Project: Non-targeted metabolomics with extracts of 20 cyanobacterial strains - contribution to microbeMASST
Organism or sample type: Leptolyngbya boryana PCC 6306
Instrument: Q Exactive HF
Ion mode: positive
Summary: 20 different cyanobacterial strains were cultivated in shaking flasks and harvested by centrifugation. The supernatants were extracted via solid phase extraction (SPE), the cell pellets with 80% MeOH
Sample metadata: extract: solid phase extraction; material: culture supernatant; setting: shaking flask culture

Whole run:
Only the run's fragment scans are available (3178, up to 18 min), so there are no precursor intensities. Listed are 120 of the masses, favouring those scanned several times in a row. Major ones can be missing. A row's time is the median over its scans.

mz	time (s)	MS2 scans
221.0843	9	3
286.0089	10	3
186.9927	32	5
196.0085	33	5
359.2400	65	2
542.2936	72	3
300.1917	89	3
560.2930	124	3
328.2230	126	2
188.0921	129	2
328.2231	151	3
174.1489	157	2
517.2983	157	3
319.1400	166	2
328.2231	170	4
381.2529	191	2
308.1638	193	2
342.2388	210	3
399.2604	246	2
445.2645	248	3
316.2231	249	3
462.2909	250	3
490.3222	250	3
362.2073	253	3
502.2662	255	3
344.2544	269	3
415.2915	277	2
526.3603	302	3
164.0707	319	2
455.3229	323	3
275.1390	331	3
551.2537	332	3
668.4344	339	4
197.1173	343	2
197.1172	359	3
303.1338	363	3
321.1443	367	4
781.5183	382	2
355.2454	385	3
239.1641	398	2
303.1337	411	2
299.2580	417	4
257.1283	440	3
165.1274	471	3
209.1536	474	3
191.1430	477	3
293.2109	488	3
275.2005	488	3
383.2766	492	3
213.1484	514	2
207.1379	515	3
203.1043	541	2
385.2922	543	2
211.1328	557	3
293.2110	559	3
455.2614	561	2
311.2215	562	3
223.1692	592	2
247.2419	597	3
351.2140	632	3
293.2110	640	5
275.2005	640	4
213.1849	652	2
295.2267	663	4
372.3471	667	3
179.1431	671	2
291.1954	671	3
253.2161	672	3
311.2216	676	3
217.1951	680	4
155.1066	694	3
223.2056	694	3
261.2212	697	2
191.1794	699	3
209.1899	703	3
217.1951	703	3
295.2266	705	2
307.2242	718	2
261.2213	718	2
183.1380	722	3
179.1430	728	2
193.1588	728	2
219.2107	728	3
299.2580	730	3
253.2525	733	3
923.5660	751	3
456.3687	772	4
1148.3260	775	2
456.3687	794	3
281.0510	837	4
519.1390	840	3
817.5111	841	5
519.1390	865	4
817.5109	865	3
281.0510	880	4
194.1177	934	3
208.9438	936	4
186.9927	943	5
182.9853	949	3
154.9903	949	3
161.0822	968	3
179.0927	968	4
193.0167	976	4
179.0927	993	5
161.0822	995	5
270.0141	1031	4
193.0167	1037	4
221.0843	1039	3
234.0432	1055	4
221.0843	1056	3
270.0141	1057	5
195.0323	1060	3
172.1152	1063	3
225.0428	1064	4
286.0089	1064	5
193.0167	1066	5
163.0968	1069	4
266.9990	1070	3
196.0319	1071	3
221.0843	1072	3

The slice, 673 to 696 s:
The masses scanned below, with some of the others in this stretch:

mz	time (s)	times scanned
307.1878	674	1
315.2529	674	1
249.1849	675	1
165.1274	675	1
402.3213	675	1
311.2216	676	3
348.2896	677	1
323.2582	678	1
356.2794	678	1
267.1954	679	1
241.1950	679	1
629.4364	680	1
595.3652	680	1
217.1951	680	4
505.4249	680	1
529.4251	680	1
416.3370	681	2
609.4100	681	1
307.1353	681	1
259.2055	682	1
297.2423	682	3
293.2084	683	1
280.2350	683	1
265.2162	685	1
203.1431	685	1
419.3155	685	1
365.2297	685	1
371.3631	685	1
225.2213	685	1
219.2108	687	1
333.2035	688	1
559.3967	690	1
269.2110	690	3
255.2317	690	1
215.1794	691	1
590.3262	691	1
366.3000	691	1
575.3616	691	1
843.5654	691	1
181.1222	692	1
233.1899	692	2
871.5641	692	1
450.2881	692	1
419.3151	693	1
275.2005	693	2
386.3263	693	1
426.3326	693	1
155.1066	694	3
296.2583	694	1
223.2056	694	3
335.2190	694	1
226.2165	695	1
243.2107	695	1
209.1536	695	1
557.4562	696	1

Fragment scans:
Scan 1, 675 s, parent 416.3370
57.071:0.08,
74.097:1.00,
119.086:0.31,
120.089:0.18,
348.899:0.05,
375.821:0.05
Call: Tentative composition C23H46NO5+. (p = 0.63).
Annotated peaks:
57.071: C4H9+
74.097: C4H12N+
119.086: C9H11+

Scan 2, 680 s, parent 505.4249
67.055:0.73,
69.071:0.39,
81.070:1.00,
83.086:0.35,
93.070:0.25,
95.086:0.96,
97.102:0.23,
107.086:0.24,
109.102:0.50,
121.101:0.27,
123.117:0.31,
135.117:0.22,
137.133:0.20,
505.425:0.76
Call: Composition C32H57O4+; not identified further. (p = 0.98).
Annotated peaks:
67.055: C5H7+
69.071: C5H9+
81.070: C6H9+
83.086: C6H11+
93.070: C7H9+
95.086: C7H11+
97.102: C7H13+
107.086: C8H11+
109.102: C8H13+
121.101: C9H13+
123.117: C9H15+
135.117: C10H15+
137.133: C10H17+
505.425: C32H57O4+ (precursor)

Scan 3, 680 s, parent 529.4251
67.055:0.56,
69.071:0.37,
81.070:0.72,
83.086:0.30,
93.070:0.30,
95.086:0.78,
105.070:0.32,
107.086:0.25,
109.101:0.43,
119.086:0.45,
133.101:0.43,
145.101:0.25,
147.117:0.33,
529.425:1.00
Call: Composition C34H57O4+; not identified further. (p = 0.92).
Annotated peaks:
67.055: C5H7+
69.071: C5H9+
81.070: C6H9+
83.086: C6H11+
93.070: C7H9+
95.086: C7H11+
105.070: C8H9+
107.086: C8H11+
109.101: C8H13+
119.086: C9H11+
133.101: C10H13+
145.101: C11H13+
147.117: C11H15+
529.425: C34H57O4+ (precursor)

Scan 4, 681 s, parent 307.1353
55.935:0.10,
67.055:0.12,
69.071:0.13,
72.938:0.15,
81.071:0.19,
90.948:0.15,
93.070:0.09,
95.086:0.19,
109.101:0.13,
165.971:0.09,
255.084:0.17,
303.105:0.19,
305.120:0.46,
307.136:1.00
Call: Low-mass fragments fit 109.101 C8H13+, 95.086 C7H11+, 93.070 C7H9+, 81.071 C6H9+, 67.055 C5H7+. No formula scored well. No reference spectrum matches.

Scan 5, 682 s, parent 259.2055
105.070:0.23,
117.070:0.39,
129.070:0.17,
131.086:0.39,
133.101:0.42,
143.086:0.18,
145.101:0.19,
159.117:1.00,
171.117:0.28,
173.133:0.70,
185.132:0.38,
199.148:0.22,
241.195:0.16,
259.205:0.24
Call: Composition C18H27O+; not identified further. (p = 1.00). Class: Fatty Acyls.
Annotated peaks:
105.070: C8H9+ (C10H18O lost)
117.070: C9H9+ (C9H18O lost)
129.070: C10H9+ (C8H18O lost)
131.086: C10H11+ (C8H16O lost)
133.101: C10H13+ (C8H14O lost)
143.086: C11H11+ (C7H16O lost)
145.101: C11H13+ (C7H14O lost)
159.117: C12H15+ (C6H12O lost)
171.117: C13H15+ (C5H12O lost)
173.133: C13H17+ (C5H10O lost)
185.132: C14H17+ (C4H10O lost)
199.148: C15H19+ (C3H8O lost)
241.195: C18H25+ (H2O lost)
259.205: C18H27O+ (precursor)

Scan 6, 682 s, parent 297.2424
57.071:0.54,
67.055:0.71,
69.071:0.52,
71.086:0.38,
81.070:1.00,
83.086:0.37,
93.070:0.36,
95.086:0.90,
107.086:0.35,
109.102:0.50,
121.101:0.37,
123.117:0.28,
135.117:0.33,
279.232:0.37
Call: Tentatively the lipid FA 18:1;O2 (C18H34O4, [M+H-H2O]+). (p = 0.54).
Annotated peaks:
57.071: C4H9+
67.055: C5H7+
69.071: C5H9+
71.086: C5H11+
81.070: C6H9+
83.086: C6H11+
93.070: C7H9+
95.086: C7H11+
107.086: C8H11+ (C10H22O3 lost)
109.102: C8H13+ (C10H20O3 lost)
121.101: C9H13+ (C9H20O3 lost)
123.117: C9H15+ (C9H18O3 lost)
135.117: C10H15+ (C8H18O3 lost)

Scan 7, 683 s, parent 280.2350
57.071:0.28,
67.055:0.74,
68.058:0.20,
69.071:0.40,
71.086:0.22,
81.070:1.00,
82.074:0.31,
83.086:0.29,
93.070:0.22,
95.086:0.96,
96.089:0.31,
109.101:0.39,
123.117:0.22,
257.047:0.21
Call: Composition C18H31O2+; not identified further. (p = 0.98) Class: Fatty Acyls. What was isolated is the M+1 isotope of that ion.

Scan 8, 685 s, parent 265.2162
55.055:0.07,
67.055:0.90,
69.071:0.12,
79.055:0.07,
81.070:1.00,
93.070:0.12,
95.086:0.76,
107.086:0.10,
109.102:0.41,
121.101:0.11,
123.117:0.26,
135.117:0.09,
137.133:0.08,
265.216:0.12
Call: Composition C17H29O2+; not identified further. (p = 1.00).
Annotated peaks:
55.055: C4H7+
67.055: C5H7+ (C12H22O2 lost)
69.071: C5H9+ (C12H20O2 lost)
79.055: C6H7+ (C11H22O2 lost)
81.070: C6H9+ (C11H20O2 lost)
93.070: C7H9+ (C10H20O2 lost)
95.086: C7H11+ (C10H18O2 lost)
107.086: C8H11+ (C9H18O2 lost)
109.102: C8H13+ (C9H16O2 lost)
121.101: C9H13+ (C8H16O2 lost)
123.117: C9H15+ (C8H14O2 lost)
135.117: C10H15+ (C7H14O2 lost)
137.133: C10H17+ (C7H12O2 lost)
265.216: C17H29O2+ (precursor)

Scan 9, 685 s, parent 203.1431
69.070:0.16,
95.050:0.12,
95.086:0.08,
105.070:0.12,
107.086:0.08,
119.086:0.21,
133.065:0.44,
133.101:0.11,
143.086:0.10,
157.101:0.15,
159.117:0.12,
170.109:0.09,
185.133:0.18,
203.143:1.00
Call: Composition C14H19O+; not identified further. (p = 0.99).
Annotated peaks:
69.070: C5H9+ (C9H10O lost)
95.050: C6H7O+ (C8H12 lost)
95.086: C7H11+ (C7H8O lost)
105.070: C8H9+ (C6H10O lost)
107.086: C8H11+ (C6H8O lost)
119.086: C9H11+ (C5H8O lost)
133.065: C9H9O+ (C5H10 lost)
133.101: C10H13+ (C4H6O lost)
143.086: C11H11+ (C3H8O lost)
157.101: C12H13+ (C2H6O lost)
159.117: C12H15+ (C2H4O lost)
170.109: C13H14+•
185.133: C14H17+ (H2O lost)
203.143: C14H19O+ (precursor)

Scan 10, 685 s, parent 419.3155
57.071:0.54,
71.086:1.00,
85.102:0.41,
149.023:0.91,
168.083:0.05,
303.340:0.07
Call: Low-mass fragments fit 149.023 C8H5O3+, 71.086 C5H11+. No formula scored well. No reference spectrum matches.

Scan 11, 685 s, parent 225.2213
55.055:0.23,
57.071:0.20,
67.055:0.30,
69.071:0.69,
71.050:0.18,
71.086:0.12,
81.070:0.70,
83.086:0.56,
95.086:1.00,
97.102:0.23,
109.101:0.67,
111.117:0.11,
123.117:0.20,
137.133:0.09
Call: Composition C15H29O+; not identified further. (p = 1.00).
Annotated peaks:
55.055: C4H7+ (C11H22O lost)
57.071: C4H9+ (C11H20O lost)
67.055: C5H7+ (C10H22O lost)
69.071: C5H9+ (C10H20O lost)
71.050: C4H7O+ (C11H22 lost)
71.086: C5H11+ (C10H18O lost)
81.070: C6H9+ (C9H20O lost)
83.086: C6H11+ (C9H18O lost)
95.086: C7H11+ (C8H18O lost)
97.102: C7H13+ (C8H16O lost)
109.101: C8H13+ (C7H16O lost)
111.117: C8H15+ (C7H14O lost)
123.117: C9H15+ (C6H14O lost)
137.133: C10H17+ (C5H12O lost)

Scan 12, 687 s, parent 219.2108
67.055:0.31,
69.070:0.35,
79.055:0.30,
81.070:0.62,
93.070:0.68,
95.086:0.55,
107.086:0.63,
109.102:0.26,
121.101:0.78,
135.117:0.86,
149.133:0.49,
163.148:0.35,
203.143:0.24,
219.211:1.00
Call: Composition C16H27+; not identified further. (p = 1.00).
Annotated peaks:
67.055: C5H7+ (C11H20 lost)
69.070: C5H9+ (C11H18 lost)
79.055: C6H7+ (C10H20 lost)
81.070: C6H9+ (C10H18 lost)
93.070: C7H9+ (C9H18 lost)
95.086: C7H11+ (C9H16 lost)
107.086: C8H11+ (C8H16 lost)
109.102: C8H13+ (C8H14 lost)
121.101: C9H13+ (C7H14 lost)
135.117: C10H15+ (C6H12 lost)
149.133: C11H17+ (C5H10 lost)
163.148: C12H19+ (C4H8 lost)
219.211: C16H27+ (precursor)

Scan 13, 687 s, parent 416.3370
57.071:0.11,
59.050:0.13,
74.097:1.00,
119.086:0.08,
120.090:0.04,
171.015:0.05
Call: Tentative composition C23H46NO5+. (p = 0.63).
Annotated peaks:
57.071: C4H9+
59.050: C3H7O+
74.097: C4H12N+
119.086: C9H11+

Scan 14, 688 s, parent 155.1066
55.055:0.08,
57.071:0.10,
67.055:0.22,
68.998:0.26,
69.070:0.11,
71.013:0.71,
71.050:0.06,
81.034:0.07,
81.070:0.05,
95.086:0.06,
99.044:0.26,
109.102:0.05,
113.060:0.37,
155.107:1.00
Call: Composition C9H15O2+; not identified further. (p = 0.99).
Annotated peaks:
55.055: C4H7+ (C5H8O2 lost)
57.071: C4H9+ (C5H6O2 lost)
67.055: C5H7+ (C4H8O2 lost)
68.998: C3HO2+ (C6H14 lost)
69.070: C5H9+ (C4H6O2 lost)
71.013: C3H3O2+ (C6H12 lost)
71.050: C4H7O+ (C5H8O lost)
81.034: C5H5O+ (C4H10O lost)
81.070: C6H9+ (C3H6O2 lost)
95.086: C7H11+ (C2H4O2 lost)
99.044: C5H7O2+ (C4H8 lost)
109.102: C8H13+ (CH2O2 lost)
113.060: C6H9O2+ (C3H6 lost)
155.107: C9H15O2+ (precursor)

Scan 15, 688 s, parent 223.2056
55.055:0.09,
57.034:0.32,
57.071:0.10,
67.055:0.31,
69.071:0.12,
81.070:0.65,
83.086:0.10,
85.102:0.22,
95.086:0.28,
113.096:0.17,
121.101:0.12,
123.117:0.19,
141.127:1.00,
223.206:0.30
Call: Likely formula C15H26O ([M+H]+, ion C15H27O+). (p = 0.97).
Annotated peaks:
55.055: C4H7+ (C11H20O lost)
57.034: C3H5O+ (C12H22 lost)
57.071: C4H9+ (C11H18O lost)
67.055: C5H7+ (C10H20O lost)
69.071: C5H9+ (C10H18O lost)
81.070: C6H9+ (C9H18O lost)
83.086: C6H11+ (C9H16O lost)
85.102: C6H13+ (C9H14O lost)
95.086: C7H11+ (C8H16O lost)
113.096: C7H13O+ (C8H14 lost)
121.101: C9H13+ (C6H14O lost)
123.117: C9H15+ (C6H12O lost)
141.127: C9H17O+ (C6H10 lost)
223.206: C15H27O+ (precursor)

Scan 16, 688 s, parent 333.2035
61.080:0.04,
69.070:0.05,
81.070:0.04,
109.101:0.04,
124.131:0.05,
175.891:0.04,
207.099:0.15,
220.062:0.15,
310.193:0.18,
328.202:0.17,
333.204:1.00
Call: Composition C18H30NaO4+; not identified further. This ion alone may not settle the call.

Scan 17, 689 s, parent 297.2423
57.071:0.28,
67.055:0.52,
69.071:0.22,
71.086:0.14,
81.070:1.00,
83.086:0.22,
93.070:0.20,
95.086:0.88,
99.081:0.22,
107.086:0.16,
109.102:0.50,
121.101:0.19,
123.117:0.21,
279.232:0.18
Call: Tentatively the lipid FA 18:1;O2 (C18H34O4, [M+H-H2O]+). (p = 0.54).
Annotated peaks:
57.071: C4H9+
67.055: C5H7+
69.071: C5H9+
71.086: C5H11+
81.070: C6H9+
83.086: C6H11+
93.070: C7H9+
95.086: C7H11+
99.081: C6H11O+ (C12H22O2 lost)
107.086: C8H11+ (C10H22O3 lost)
109.102: C8H13+ (C10H20O3 lost)
121.101: C9H13+ (C9H20O3 lost)
123.117: C9H15+ (C9H18O3 lost)
279.232: C18H31O2+ (H2O lost)

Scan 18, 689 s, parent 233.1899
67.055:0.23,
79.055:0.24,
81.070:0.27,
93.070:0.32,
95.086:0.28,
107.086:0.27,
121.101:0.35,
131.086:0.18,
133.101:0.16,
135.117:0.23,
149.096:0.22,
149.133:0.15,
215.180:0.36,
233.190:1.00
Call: Composition C16H25O+; not identified further. (p = 1.00).
Annotated peaks:
67.055: C5H7+ (C11H18O lost)
79.055: C6H7+ (C10H18O lost)
81.070: C6H9+ (C10H16O lost)
93.070: C7H9+ (C9H16O lost)
95.086: C7H11+ (C9H14O lost)
107.086: C8H11+ (C8H14O lost)
121.101: C9H13+ (C7H12O lost)
131.086: C10H11+ (C6H14O lost)
133.101: C10H13+ (C6H12O lost)
135.117: C10H15+ (C6H10O lost)
149.096: C10H13O+ (C6H12 lost)
149.133: C11H17+ (C5H8O lost)
215.180: C16H23+ (H2O lost)
233.190: C16H25O+ (precursor)

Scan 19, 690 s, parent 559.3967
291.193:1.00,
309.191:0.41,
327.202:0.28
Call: Tentatively the lipid FA 16:2;O (C16H28O3, [2M+Na]+). This ion alone may not settle the call. (p = 0.52).
Annotated peaks:
291.193: C16H28NaO3+

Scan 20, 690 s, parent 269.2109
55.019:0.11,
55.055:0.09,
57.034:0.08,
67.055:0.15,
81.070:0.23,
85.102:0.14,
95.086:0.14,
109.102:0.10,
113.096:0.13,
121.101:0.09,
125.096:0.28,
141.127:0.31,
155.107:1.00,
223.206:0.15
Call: Elutes with scan 19, and the two masses fit one molecule, C16H28O3, as [2M+Na]+ there and [M+H]+ here. That would make the ion C16H29O3+.
Annotated peaks:
55.019: C3H3O+
55.055: C4H7+
57.034: C3H5O+
67.055: C5H7+
81.070: C6H9+ (C10H20O3 lost)
85.102: C6H13+ (C10H16O3 lost)
95.086: C7H11+ (C9H18O3 lost)
109.102: C8H13+ (C8H16O3 lost)
113.096: C7H13O+ (C9H16O2 lost)
121.101: C9H13+ (C7H16O3 lost)
125.096: C8H13O+ (C8H16O2 lost)
141.127: C9H17O+ (C7H12O2 lost)
155.107: C9H15O2+ (C7H14O lost)
223.206: C15H27O+ (CH2O2 lost)

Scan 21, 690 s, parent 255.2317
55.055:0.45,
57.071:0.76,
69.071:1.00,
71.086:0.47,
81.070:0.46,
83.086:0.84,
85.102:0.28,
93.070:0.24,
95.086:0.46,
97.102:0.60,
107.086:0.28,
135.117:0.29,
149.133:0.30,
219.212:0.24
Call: Composition C16H31O2+; not identified further. (p = 1.00). Class: Fatty Acyls.
Annotated peaks:
55.055: C4H7+
57.071: C4H9+ (C12H22O2 lost)
69.071: C5H9+ (C11H22O2 lost)
71.086: C5H11+ (C11H20O2 lost)
81.070: C6H9+ (C10H22O2 lost)
83.086: C6H11+ (C10H20O2 lost)
85.102: C6H13+ (C10H18O2 lost)
93.070: C7H9+
95.086: C7H11+ (C9H20O2 lost)
97.102: C7H13+ (C9H18O2 lost)
107.086: C8H11+
135.117: C10H15+
219.212: C16H27+ (2 H2O lost)

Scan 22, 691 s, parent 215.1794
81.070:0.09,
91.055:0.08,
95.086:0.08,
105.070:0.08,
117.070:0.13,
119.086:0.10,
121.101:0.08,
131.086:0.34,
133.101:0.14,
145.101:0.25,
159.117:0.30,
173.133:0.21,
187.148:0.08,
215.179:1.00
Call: Composition C16H23+; not identified further. (p = 1.00).
Annotated peaks:
81.070: C6H9+ (C10H14 lost)
91.055: C7H7+ (C9H16 lost)
95.086: C7H11+ (C9H12 lost)
105.070: C8H9+ (C8H14 lost)
117.070: C9H9+ (C7H14 lost)
119.086: C9H11+ (C7H12 lost)
121.101: C9H13+ (C7H10 lost)
131.086: C10H11+ (C6H12 lost)
133.101: C10H13+ (C6H10 lost)
145.101: C11H13+ (C5H10 lost)
159.117: C12H15+ (C4H8 lost)
173.133: C13H17+ (C3H6 lost)
187.148: C14H19+ (C2H4 lost)
215.179: C16H23+ (precursor)

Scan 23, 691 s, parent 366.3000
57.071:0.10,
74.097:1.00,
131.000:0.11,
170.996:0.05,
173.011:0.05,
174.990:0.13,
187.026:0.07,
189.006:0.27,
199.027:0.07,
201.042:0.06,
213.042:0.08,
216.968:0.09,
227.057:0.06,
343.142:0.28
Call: Tentative composition C22H40NO3+. (p = 0.72).
Annotated peaks:
57.071: C4H9+
74.097: C4H12N+

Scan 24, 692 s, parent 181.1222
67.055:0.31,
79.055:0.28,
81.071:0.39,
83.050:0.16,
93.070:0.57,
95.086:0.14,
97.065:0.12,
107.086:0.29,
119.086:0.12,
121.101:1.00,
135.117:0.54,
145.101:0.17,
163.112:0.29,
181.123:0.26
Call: Composition C11H17O2+; not identified further. (p = 1.00).
Annotated peaks:
67.055: C5H7+ (C6H10O2 lost)
79.055: C6H7+ (C5H10O2 lost)
81.071: C6H9+ (C5H8O2 lost)
83.050: C5H7O+ (C6H10O lost)
93.070: C7H9+ (C4H8O2 lost)
95.086: C7H11+ (C4H6O2 lost)
97.065: C6H9O+ (C5H8O lost)
107.086: C8H11+ (C3H6O2 lost)
119.086: C9H11+ (C2H6O2 lost)
121.101: C9H13+ (C2H4O2 lost)
135.117: C10H15+ (CH2O2 lost)
145.101: C11H13+ (2 H2O lost)
163.112: C11H15O+ (H2O lost)
181.123: C11H17O2+ (precursor)

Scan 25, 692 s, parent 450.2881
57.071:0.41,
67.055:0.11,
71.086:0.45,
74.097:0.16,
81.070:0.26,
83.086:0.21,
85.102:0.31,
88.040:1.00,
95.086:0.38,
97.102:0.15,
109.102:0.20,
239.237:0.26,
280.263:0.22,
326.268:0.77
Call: Likely formula C22H43NO6S ([M+H]+, ion C22H44NO6S+). (p = 0.71). Class: Carboxylic acids and derivatives.
Annotated peaks:
57.071: C4H9+
67.055: C5H7+
71.086: C5H11+
74.097: C4H12N+
81.070: C6H9+
83.086: C6H11+
85.102: C6H13+
88.040: C3H6NO2+
95.086: C7H11+
97.102: C7H13+
109.102: C8H13+
239.237: C16H31O+

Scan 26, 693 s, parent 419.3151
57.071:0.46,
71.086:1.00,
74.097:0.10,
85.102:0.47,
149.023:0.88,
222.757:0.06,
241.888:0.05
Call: Candidate ion formulas, none certain: C26H43O4+ 0.71. The first would be C26H42O4 as [M+H]+. Assuming C26H43O4+: assigned product ions: 149.023 C8H5O3+, 85.102 C6H13+, 71.086 C5H11+, 57.071 C4H9+. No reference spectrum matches.

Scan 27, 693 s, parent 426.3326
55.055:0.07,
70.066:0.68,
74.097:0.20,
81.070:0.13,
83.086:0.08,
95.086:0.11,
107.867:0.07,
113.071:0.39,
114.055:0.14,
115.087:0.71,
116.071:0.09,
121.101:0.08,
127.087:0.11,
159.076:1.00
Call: Probably FA 17:1 amide of citrulline, C23H43N3O4, as [M+H]+. (p = 0.71).
Annotated peaks:
55.055: C4H7+
70.066: C4H8N+
74.097: C4H12N+
81.070: C6H9+
83.086: C6H11+
95.086: C7H11+
113.071: C5H9N2O+
114.055: C5H8NO2+
115.087: C5H11N2O+
116.071: C5H10NO2+
121.101: C9H13+
127.087: C6H11N2O+
159.076: C6H11N2O3+

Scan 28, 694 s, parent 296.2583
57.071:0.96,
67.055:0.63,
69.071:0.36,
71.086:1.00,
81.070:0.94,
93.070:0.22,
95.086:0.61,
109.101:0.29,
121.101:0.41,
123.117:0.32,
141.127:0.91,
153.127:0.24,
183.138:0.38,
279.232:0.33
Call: Likely formula C18H30O2 ([M+NH4]+, ion C18H34NO2+). (p = 0.71).
Annotated peaks:
57.071: C4H9+
67.055: C5H7+
69.071: C5H9+
71.086: C5H11+
81.070: C6H9+
93.070: C7H9+
95.086: C7H11+
109.101: C8H13+ (C10H21NO2 lost)
121.101: C9H13+ (C9H21NO2 lost)
123.117: C9H15+ (C9H19NO2 lost)
141.127: C9H17O+ (C9H17NO lost)
153.127: C10H17O+ (C8H17NO lost)
183.138: C11H19O2+ (C7H15N lost)
279.232: C18H31O2+ (NH3 lost)

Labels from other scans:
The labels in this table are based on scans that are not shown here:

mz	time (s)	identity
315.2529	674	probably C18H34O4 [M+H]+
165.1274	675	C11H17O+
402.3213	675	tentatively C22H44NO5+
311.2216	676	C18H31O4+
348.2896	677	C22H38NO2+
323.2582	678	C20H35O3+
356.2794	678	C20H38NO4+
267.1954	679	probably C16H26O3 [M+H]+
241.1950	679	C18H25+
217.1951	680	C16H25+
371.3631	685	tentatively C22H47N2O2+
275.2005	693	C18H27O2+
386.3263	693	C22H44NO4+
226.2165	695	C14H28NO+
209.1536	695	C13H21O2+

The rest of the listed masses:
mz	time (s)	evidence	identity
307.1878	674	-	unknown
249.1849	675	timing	probably [M+H-H2O]+ of the molecule that gives 267.1954 (C16H26O3)
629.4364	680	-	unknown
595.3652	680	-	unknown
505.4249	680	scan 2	C32H57O4+
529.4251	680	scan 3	C34H57O4+
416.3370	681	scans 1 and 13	tentatively C23H46NO5+
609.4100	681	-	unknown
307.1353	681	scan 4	unknown
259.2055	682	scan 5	C18H27O+
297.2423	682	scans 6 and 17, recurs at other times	tentatively FA 18:1;O2, C18H34O4 [M+H-H2O]+ (perhaps background, or a peak's tail)
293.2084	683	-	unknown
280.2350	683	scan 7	perhaps an isotope peak of C18H31O2+
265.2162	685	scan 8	C17H29O2+
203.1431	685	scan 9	C14H19O+
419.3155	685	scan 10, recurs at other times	unknown (perhaps background, or a peak's tail)
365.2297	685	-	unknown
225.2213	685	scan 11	C15H29O+
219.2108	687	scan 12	C16H27+
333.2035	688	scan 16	probably C18H30NaO4+
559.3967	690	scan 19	tentatively FA 16:2;O, C16H28O3 [2M+Na]+
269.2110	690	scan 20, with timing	probably [M+H]+ of the molecule that gives 559.3967 (tentatively FA 16:2;O)
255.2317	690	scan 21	C16H31O2+
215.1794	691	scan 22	C16H23+
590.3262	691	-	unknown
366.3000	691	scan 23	tentatively C22H40NO3+
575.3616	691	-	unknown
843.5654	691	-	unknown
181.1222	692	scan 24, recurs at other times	C11H17O2+ (perhaps background, or a peak's tail)
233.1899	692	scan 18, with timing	probably [M+H-2H2O]+ of the molecule that gives 559.3967 (tentatively FA 16:2;O)
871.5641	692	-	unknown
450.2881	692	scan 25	probably C22H43NO6S [M+H]+
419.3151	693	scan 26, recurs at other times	unknown (perhaps background, or a peak's tail)
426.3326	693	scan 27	likely FA 17:1 amide of citrulline, C23H43N3O4 [M+H]+
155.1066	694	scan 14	C9H15O2+
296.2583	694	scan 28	probably C18H30O2 [M+NH4]+
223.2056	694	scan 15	probably C15H26O [M+H]+
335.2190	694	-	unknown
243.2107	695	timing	probably [M+H-2H2O]+ of the molecule that gives 296.2583 (C18H30O2)
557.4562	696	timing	probably [2M+H]+ of the molecule that gives 296.2583 (C18H30O2)

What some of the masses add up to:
- At 679 s, 2 masses probably come from one molecule, C16H26O3: 267.1954 [M+H]+ and 249.1849 [M+H-H2O]+.
- At 690 s, 3 masses probably come from one molecule, tentatively FA 16:2;O (C16H28O3): 559.3967 [2M+Na]+, 269.2110 [M+H]+ and 233.1899 [M+H-2H2O]+.
- At 694 s, 3 masses probably come from one molecule, C18H30O2: 296.2583 [M+NH4]+, 243.2107 [M+H-2H2O]+ and 557.4562 [2M+H]+.